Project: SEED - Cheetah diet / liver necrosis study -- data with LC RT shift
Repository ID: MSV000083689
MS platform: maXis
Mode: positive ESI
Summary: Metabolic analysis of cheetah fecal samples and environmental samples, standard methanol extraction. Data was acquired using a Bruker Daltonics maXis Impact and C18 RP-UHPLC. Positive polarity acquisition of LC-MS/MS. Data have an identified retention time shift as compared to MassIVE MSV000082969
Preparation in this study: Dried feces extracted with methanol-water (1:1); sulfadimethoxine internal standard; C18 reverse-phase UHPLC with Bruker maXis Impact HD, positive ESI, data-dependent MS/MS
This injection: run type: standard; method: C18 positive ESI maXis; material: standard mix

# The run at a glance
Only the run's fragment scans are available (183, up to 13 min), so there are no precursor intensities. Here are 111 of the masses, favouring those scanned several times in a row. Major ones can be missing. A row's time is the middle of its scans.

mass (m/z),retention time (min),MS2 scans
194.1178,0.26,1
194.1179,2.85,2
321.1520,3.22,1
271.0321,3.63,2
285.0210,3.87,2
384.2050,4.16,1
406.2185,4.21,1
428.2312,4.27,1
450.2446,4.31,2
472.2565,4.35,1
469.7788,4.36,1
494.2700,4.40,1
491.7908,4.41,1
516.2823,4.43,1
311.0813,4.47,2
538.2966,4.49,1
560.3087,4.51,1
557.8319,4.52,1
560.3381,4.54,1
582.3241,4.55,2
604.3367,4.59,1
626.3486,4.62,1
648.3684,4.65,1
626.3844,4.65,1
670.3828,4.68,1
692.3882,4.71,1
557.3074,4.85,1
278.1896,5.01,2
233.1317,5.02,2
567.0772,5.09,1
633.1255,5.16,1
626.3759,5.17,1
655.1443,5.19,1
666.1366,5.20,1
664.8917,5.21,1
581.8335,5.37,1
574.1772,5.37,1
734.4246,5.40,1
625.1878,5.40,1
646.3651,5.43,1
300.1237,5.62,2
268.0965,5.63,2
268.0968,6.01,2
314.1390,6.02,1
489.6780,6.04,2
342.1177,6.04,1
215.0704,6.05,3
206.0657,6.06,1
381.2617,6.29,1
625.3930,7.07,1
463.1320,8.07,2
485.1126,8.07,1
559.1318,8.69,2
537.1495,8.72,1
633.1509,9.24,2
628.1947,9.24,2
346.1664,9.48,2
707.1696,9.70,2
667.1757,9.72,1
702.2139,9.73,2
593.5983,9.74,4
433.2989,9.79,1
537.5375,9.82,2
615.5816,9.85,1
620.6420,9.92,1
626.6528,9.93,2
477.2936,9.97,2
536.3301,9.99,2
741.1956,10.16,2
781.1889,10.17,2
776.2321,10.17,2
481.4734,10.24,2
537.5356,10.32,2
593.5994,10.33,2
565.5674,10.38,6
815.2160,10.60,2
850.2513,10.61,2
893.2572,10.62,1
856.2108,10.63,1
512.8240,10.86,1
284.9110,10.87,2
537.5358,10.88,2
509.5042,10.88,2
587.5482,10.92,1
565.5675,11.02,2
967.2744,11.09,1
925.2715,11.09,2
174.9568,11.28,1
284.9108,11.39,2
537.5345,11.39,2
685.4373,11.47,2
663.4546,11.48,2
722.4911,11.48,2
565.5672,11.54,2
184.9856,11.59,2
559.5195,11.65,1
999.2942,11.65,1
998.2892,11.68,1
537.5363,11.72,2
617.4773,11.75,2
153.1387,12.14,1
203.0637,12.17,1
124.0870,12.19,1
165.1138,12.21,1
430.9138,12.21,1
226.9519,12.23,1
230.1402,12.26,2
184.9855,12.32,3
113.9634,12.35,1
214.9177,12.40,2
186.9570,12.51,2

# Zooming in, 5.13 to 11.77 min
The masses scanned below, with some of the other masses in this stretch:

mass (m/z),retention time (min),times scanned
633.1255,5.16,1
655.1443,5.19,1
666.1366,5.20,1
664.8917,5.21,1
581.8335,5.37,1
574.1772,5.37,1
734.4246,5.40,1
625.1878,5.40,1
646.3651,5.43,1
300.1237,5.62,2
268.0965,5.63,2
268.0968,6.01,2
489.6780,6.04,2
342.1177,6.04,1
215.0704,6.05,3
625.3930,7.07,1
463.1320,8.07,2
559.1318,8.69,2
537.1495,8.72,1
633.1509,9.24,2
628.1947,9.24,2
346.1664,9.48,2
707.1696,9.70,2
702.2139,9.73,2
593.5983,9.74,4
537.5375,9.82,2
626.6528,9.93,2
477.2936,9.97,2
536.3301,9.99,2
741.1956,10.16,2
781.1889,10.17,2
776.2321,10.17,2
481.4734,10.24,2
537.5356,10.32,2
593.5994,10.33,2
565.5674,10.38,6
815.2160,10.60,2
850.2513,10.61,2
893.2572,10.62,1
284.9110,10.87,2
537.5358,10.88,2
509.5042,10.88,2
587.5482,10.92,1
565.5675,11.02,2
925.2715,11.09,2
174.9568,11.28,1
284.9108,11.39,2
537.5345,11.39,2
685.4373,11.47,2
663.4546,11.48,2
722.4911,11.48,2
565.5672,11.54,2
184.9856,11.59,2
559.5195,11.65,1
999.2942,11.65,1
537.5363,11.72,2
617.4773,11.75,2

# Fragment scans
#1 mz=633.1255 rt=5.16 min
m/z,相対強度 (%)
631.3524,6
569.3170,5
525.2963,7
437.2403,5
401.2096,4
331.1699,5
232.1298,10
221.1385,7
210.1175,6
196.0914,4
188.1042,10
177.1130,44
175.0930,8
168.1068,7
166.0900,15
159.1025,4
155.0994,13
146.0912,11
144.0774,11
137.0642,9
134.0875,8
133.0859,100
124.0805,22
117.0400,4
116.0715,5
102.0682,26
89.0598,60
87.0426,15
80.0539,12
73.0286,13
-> By mass alone: 133.0859 C6H13O3+, 89.0598 C4H9O2+, 73.0286 C3H5O2+. Possible markers: 133.0859 (polyethylene glycol unit), 89.0598 (polyethylene glycol unit).

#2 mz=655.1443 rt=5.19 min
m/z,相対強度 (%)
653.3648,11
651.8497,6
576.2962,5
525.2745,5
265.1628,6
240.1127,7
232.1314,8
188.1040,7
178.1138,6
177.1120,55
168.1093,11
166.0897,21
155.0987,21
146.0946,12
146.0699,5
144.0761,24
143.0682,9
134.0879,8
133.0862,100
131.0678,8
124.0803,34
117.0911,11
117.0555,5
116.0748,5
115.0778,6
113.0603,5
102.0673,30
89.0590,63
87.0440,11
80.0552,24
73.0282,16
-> By mass alone: 144.0761 C5H10N3O2+, 133.0862 C6H13O3+, 117.0911 C6H13O2+, 89.0590 C4H9O2+, 87.0440 C4H7O2+, 73.0282 C3H5O2+. Possible markers: 133.0862 (polyethylene glycol unit), 89.0590 (polyethylene glycol unit).

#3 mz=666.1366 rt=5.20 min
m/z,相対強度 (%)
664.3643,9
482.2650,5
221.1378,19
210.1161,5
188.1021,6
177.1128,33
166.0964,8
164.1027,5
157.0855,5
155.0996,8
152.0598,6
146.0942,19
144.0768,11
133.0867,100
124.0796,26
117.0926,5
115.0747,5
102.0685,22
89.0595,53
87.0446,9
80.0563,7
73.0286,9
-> By mass alone: 144.0768 C5H10N3O2+, 133.0867 C6H13O3+, 89.0595 C4H9O2+, 87.0446 C4H7O2+, 73.0286 C3H5O2+. Possible markers: 133.0867 (polyethylene glycol unit), 89.0595 (polyethylene glycol unit).

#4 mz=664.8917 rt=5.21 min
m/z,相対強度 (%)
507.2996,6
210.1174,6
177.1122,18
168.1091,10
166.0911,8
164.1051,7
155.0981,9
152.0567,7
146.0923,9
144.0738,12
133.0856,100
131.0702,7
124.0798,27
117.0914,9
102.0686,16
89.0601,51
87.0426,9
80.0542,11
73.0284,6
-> By mass alone: 146.0923 C5H12N3O2+, 131.0702 C6H11O3+, 117.0914 C6H13O2+, 89.0601 C4H9O2+, 73.0284 C3H5O2+. Possible markers: 89.0601 (polyethylene glycol unit).

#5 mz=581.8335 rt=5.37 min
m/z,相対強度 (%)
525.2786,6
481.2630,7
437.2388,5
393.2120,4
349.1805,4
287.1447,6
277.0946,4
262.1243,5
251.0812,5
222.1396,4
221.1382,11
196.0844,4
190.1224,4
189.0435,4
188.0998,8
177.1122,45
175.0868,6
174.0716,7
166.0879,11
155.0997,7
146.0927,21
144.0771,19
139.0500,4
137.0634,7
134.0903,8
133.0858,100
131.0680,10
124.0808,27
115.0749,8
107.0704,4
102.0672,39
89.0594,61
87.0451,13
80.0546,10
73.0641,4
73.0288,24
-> By mass alone: 133.0858 C6H13O3+, 89.0594 C4H9O2+, 73.0288 C3H5O2+. Possible markers: 133.0858 (polyethylene glycol unit), 89.0594 (polyethylene glycol unit).

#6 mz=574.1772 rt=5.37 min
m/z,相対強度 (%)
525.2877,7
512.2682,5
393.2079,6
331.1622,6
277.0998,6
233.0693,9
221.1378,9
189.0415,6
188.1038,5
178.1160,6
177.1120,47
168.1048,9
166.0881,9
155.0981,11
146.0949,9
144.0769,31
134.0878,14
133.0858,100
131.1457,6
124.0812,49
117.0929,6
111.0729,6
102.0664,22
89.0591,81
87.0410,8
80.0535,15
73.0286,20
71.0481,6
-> By mass alone: 144.0769 C5H10N3O2+, 89.0591 C4H9O2+, 73.0286 C3H5O2+. Possible markers: 89.0591 (polyethylene glycol unit).

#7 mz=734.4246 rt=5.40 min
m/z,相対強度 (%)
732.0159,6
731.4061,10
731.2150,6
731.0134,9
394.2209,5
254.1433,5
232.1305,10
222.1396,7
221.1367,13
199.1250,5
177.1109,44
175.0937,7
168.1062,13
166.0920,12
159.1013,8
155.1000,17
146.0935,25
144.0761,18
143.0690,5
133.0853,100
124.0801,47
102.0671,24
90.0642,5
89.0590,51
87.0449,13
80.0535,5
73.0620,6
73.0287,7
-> By mass alone: 144.0761 C5H10N3O2+, 89.0590 C4H9O2+, 73.0287 C3H5O2+. Possible markers: 89.0590 (polyethylene glycol unit).

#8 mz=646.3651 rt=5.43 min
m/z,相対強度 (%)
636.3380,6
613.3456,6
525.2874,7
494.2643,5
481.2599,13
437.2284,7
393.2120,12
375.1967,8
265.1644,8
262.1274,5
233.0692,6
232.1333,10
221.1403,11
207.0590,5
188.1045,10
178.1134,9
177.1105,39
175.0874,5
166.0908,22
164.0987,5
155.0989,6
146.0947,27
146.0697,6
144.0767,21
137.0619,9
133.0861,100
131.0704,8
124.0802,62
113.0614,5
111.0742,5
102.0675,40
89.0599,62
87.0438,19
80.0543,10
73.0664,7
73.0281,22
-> By mass alone: 144.0767 C5H10N3O2+, 133.0861 C6H13O3+, 131.0704 C6H11O3+, 89.0599 C4H9O2+, 87.0438 C4H7O2+, 73.0281 C3H5O2+. Possible markers: 133.0861 (polyethylene glycol unit), 89.0599 (polyethylene glycol unit).

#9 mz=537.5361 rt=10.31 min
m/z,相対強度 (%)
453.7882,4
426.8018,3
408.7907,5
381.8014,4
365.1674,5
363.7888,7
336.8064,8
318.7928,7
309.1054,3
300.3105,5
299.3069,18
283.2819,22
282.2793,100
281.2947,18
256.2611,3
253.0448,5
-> Tentatively N-[2-(hexadecanoylamino)ethyl]hexadecanamide, CCCCCCCCCCCCCCCC(=O)NCCNC(=O)CCCCCCCCCCCCCCC or a related isomer (C34H68N2O2, [M+H]+). Class: Fatty Acyls.
Peak formulas, by exact mass:
- m/z 281.2947 C18H37N2+
- m/z 282.2793 C18H36NO+
- m/z 299.3069 C18H39N2O+

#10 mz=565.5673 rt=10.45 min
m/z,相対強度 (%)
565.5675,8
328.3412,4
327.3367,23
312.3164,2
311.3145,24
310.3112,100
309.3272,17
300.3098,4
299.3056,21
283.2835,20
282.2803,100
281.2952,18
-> Likely N-[2-(hexadecanoylamino)ethyl]octadecanamide, CCCCCCCCCCCCCCCCCC(=O)NCCNC(=O)CCCCCCCCCCCCCCC or a close isomer (C36H72N2O2, [M+H]+).
Peak formulas, by exact mass:
- m/z 281.2952 C18H37N2+
- m/z 282.2803 C18H36NO+
- m/z 299.3056 C18H39N2O+
- m/z 309.3272 C20H41N2+
- m/z 310.3112 C20H40NO+
- m/z 327.3367 C20H43N2O+
- m/z 565.5675 C36H73N2O2+ precursor

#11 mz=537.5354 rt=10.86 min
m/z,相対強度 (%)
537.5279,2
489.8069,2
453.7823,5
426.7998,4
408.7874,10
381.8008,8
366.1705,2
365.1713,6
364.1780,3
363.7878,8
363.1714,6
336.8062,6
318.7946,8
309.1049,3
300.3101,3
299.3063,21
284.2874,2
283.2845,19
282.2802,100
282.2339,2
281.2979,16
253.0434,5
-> Tentatively N-[2-(hexadecanoylamino)ethyl]hexadecanamide, CCCCCCCCCCCCCCCC(=O)NCCNC(=O)CCCCCCCCCCCCCCC or a related isomer (C34H68N2O2, [M+H]+). Class: Fatty Acyls.
Peak formulas, by exact mass:
- m/z 282.2802 C18H36NO+
- m/z 299.3063 C18H39N2O+

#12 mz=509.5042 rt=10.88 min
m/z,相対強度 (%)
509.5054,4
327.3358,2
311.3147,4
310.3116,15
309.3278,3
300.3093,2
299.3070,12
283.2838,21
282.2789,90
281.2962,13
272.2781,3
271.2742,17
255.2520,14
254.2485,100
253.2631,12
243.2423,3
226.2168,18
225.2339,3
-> Tentatively N-[2-(tetradecanoylamino)ethyl]hexadecanamide, CCCCCCCCCCCCCCCC(=O)NCCNC(=O)CCCCCCCCCCCCC or a related isomer (C32H64N2O2, [M+H]+). Class: Fatty Acyls.
Peak formulas, by exact mass:
- m/z 226.2168 C14H28NO+
- m/z 253.2631 C16H33N2+
- m/z 254.2485 C16H32NO+
- m/z 271.2742 C16H35N2O+
- m/z 281.2962 C18H37N2+
- m/z 282.2789 C18H36NO+
- m/z 299.3070 C18H39N2O+
- m/z 310.3116 C20H40NO+
- m/z 509.5054 C32H65N2O2+ precursor

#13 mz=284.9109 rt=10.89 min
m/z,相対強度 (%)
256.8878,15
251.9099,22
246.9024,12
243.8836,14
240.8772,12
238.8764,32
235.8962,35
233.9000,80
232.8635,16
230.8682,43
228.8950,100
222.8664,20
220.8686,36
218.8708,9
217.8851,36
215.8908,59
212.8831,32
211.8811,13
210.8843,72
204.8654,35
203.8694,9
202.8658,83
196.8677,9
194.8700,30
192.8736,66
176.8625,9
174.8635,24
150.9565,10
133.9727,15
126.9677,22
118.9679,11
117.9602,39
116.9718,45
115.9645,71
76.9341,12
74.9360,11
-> Likely inorganic or metal-containing ion.

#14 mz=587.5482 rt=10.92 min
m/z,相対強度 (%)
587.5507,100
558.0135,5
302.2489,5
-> The ion is C36H72N2NaO2+. Another ion of the same compound would help confirm this.

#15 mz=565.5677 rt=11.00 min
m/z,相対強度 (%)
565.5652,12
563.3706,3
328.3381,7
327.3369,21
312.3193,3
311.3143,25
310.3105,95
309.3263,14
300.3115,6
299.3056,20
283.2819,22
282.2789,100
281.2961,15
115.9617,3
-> Likely N-[2-(hexadecanoylamino)ethyl]octadecanamide, CCCCCCCCCCCCCCCCCC(=O)NCCNC(=O)CCCCCCCCCCCCCCC or a close isomer (C36H72N2O2, [M+H]+).
Peak formulas, by exact mass:
- m/z 281.2961 C18H37N2+
- m/z 282.2789 C18H36NO+
- m/z 299.3056 C18H39N2O+
- m/z 309.3263 C20H41N2+
- m/z 310.3105 C20H40NO+
- m/z 327.3369 C20H43N2O+
- m/z 565.5652 C36H73N2O2+ precursor

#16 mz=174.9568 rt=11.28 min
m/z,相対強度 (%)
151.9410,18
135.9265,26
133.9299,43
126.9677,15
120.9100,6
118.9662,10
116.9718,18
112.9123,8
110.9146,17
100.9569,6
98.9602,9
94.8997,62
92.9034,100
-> Likely inorganic or metal-containing ion.

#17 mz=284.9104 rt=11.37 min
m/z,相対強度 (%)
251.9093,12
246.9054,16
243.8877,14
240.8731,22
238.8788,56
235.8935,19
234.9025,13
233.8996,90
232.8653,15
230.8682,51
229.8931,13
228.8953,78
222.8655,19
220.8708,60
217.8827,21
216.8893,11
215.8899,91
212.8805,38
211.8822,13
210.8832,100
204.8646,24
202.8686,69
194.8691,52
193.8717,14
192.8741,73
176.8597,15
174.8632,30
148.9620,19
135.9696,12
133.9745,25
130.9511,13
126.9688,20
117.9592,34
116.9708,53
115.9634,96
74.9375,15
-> Likely inorganic or metal-containing ion.

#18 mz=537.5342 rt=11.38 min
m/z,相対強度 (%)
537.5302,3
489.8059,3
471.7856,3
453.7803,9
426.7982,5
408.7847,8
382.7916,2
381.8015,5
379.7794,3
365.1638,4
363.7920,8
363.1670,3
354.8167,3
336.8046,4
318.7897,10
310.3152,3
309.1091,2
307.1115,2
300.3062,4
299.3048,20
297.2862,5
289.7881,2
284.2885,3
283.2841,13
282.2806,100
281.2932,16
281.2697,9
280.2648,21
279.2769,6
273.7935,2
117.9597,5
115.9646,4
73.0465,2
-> Best ion formula, uncertain: C34H69N2O2+. A better scan would help confirm this.

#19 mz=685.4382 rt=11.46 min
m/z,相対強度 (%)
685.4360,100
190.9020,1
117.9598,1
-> Best ion formula, uncertain: C42H63NaO4P+. A better scan would help confirm this.

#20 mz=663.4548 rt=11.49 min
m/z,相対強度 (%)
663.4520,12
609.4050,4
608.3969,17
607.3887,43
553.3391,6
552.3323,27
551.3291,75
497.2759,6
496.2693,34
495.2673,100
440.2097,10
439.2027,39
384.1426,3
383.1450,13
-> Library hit: Tris(2,4-di-tert-butylphenyl)phosphate; C42H63O4P; [M+H]+; CC(C)(C)c1ccc(OP(=O)(Oc2ccc(C(C)(C)C)cc2C(C)(C)C)Oc2ccc(C(C)(C)C)cc2C(C)(C)C)c(C(C)(C)C)c1.
Peak formulas, by exact mass:
- m/z 439.2027 C26H32O4P+
- m/z 440.2097 C26H33O4P+•
- m/z 495.2673 C30H40O4P+
- m/z 551.3291 C34H48O4P+
- m/z 607.3887 C38H56O4P+ (C4H8 lost)
- m/z 608.3969 C38H57O4P+•
- m/z 663.4520 C42H64O4P+ precursor

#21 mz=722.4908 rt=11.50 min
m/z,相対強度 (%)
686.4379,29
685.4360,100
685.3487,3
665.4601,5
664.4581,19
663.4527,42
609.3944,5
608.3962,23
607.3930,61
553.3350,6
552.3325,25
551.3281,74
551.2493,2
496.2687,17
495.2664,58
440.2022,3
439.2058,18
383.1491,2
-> Not annotated.

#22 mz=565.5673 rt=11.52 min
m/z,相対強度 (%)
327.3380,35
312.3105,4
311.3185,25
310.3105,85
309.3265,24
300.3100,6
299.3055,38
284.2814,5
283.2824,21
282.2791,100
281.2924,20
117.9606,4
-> Likely N-[2-(hexadecanoylamino)ethyl]octadecanamide, CCCCCCCCCCCCCCCCCC(=O)NCCNC(=O)CCCCCCCCCCCCCCC or a close isomer (C36H72N2O2, [M+H]+). Class: Fatty Acyls.
Peak formulas, by exact mass:
- m/z 282.2791 C18H36NO+
- m/z 299.3055 C18H39N2O+
- m/z 309.3265 C20H41N2+
- m/z 310.3105 C20H40NO+
- m/z 327.3380 C20H43N2O+

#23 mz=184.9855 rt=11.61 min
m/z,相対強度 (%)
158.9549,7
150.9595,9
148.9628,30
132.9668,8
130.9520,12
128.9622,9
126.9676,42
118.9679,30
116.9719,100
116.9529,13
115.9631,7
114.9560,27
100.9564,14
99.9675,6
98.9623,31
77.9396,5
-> Likely inorganic or metal-containing ion.

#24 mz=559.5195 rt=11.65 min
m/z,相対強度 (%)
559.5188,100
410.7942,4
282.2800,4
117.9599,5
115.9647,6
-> The ion is C34H68N2NaO2+. Another ion of the same compound would help confirm this.

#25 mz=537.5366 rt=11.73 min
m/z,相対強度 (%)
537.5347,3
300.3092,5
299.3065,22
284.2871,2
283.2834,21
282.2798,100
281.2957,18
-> Tentatively N-[2-(hexadecanoylamino)ethyl]hexadecanamide, CCCCCCCCCCCCCCCC(=O)NCCNC(=O)CCCCCCCCCCCCCCC or a related isomer (C34H68N2O2, [M+H]+). Class: Fatty Acyls.
Peak formulas, by exact mass:
- m/z 281.2957 C18H37N2+
- m/z 282.2798 C18H36NO+
- m/z 299.3065 C18H39N2O+
- m/z 537.5347 C34H69N2O2+ precursor

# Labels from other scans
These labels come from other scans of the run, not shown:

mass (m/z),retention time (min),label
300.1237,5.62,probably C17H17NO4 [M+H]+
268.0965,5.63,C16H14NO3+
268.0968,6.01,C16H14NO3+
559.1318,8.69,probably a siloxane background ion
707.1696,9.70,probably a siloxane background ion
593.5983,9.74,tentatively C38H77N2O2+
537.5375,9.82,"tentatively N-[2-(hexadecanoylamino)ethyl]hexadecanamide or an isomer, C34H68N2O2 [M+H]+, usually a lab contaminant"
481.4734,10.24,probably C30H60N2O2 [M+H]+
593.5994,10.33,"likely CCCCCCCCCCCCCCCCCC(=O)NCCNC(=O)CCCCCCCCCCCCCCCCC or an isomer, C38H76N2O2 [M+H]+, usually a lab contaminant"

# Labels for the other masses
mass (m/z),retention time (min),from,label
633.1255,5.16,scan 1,unassigned
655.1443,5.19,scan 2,unassigned
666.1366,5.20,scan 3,unassigned
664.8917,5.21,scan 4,unassigned
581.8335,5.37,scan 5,unassigned
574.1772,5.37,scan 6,unassigned
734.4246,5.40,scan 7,unassigned
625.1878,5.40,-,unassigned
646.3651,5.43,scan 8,unassigned
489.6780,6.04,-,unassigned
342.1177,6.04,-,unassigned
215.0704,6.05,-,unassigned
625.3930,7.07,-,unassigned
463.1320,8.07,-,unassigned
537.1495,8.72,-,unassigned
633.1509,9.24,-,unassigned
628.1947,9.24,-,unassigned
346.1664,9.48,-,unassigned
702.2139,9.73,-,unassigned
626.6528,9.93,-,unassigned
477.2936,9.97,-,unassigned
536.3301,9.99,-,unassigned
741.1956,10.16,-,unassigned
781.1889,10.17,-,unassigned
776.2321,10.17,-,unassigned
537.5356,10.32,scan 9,"tentatively N-[2-(hexadecanoylamino)ethyl]hexadecanamide or an isomer, C34H68N2O2 [M+H]+, usually a lab contaminant"
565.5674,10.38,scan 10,"likely N-[2-(hexadecanoylamino)ethyl]octadecanamide or an isomer, C36H72N2O2 [M+H]+, usually a lab contaminant"
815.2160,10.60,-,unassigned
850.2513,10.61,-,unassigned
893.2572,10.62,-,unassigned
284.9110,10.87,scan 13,probably an inorganic or metal-containing ion
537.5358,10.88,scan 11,"tentatively N-[2-(hexadecanoylamino)ethyl]hexadecanamide or an isomer, C34H68N2O2 [M+H]+, usually a lab contaminant"
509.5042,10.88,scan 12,"tentatively N-[2-(tetradecanoylamino)ethyl]hexadecanamide or an isomer, C32H64N2O2 [M+H]+, usually a lab contaminant"
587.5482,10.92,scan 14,probably C36H72N2NaO2+
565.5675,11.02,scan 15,"likely N-[2-(hexadecanoylamino)ethyl]octadecanamide or an isomer, C36H72N2O2 [M+H]+, usually a lab contaminant"
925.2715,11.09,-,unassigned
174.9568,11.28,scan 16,probably an inorganic or metal-containing ion
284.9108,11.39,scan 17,probably an inorganic or metal-containing ion
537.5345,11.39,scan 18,tentatively C34H69N2O2+
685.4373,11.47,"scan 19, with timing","probably [M+Na]+ of the molecule that gives 663.4546 (putatively Tris(2,4-di-tert-butylphenyl)phosphate), usually a lab contaminant"
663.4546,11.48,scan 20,"putatively Tris(2,4-di-tert-butylphenyl)phosphate, C42H63O4P [M+H]+, usually a lab contaminant"
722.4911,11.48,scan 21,unassigned
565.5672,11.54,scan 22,"likely N-[2-(hexadecanoylamino)ethyl]octadecanamide or an isomer, C36H72N2O2 [M+H]+, usually a lab contaminant"
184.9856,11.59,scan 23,probably an inorganic or metal-containing ion
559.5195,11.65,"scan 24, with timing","probably [M+Na]+ of the molecule that gives 537.5363 (tentatively N-[2-(hexadecanoylamino)ethyl]hexadecanamide or an isomer), usually a lab contaminant"
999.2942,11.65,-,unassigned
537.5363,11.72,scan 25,"tentatively N-[2-(hexadecanoylamino)ethyl]hexadecanamide or an isomer, C34H68N2O2 [M+H]+, usually a lab contaminant"
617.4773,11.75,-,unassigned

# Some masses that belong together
- At 11.48 min, 2 masses probably come from one molecule, putatively Tris(2,4-di-tert-butylphenyl)phosphate (C42H63O4P), usually a lab contaminant: 663.4546 [M+H]+ and 685.4373 [M+Na]+.
- At 11.72 min, 2 masses probably come from one molecule, tentatively N-[2-(hexadecanoylamino)ethyl]hexadecanamide or an isomer (C34H68N2O2), usually a lab contaminant: 537.5363 [M+H]+ and 559.5195 [M+Na]+.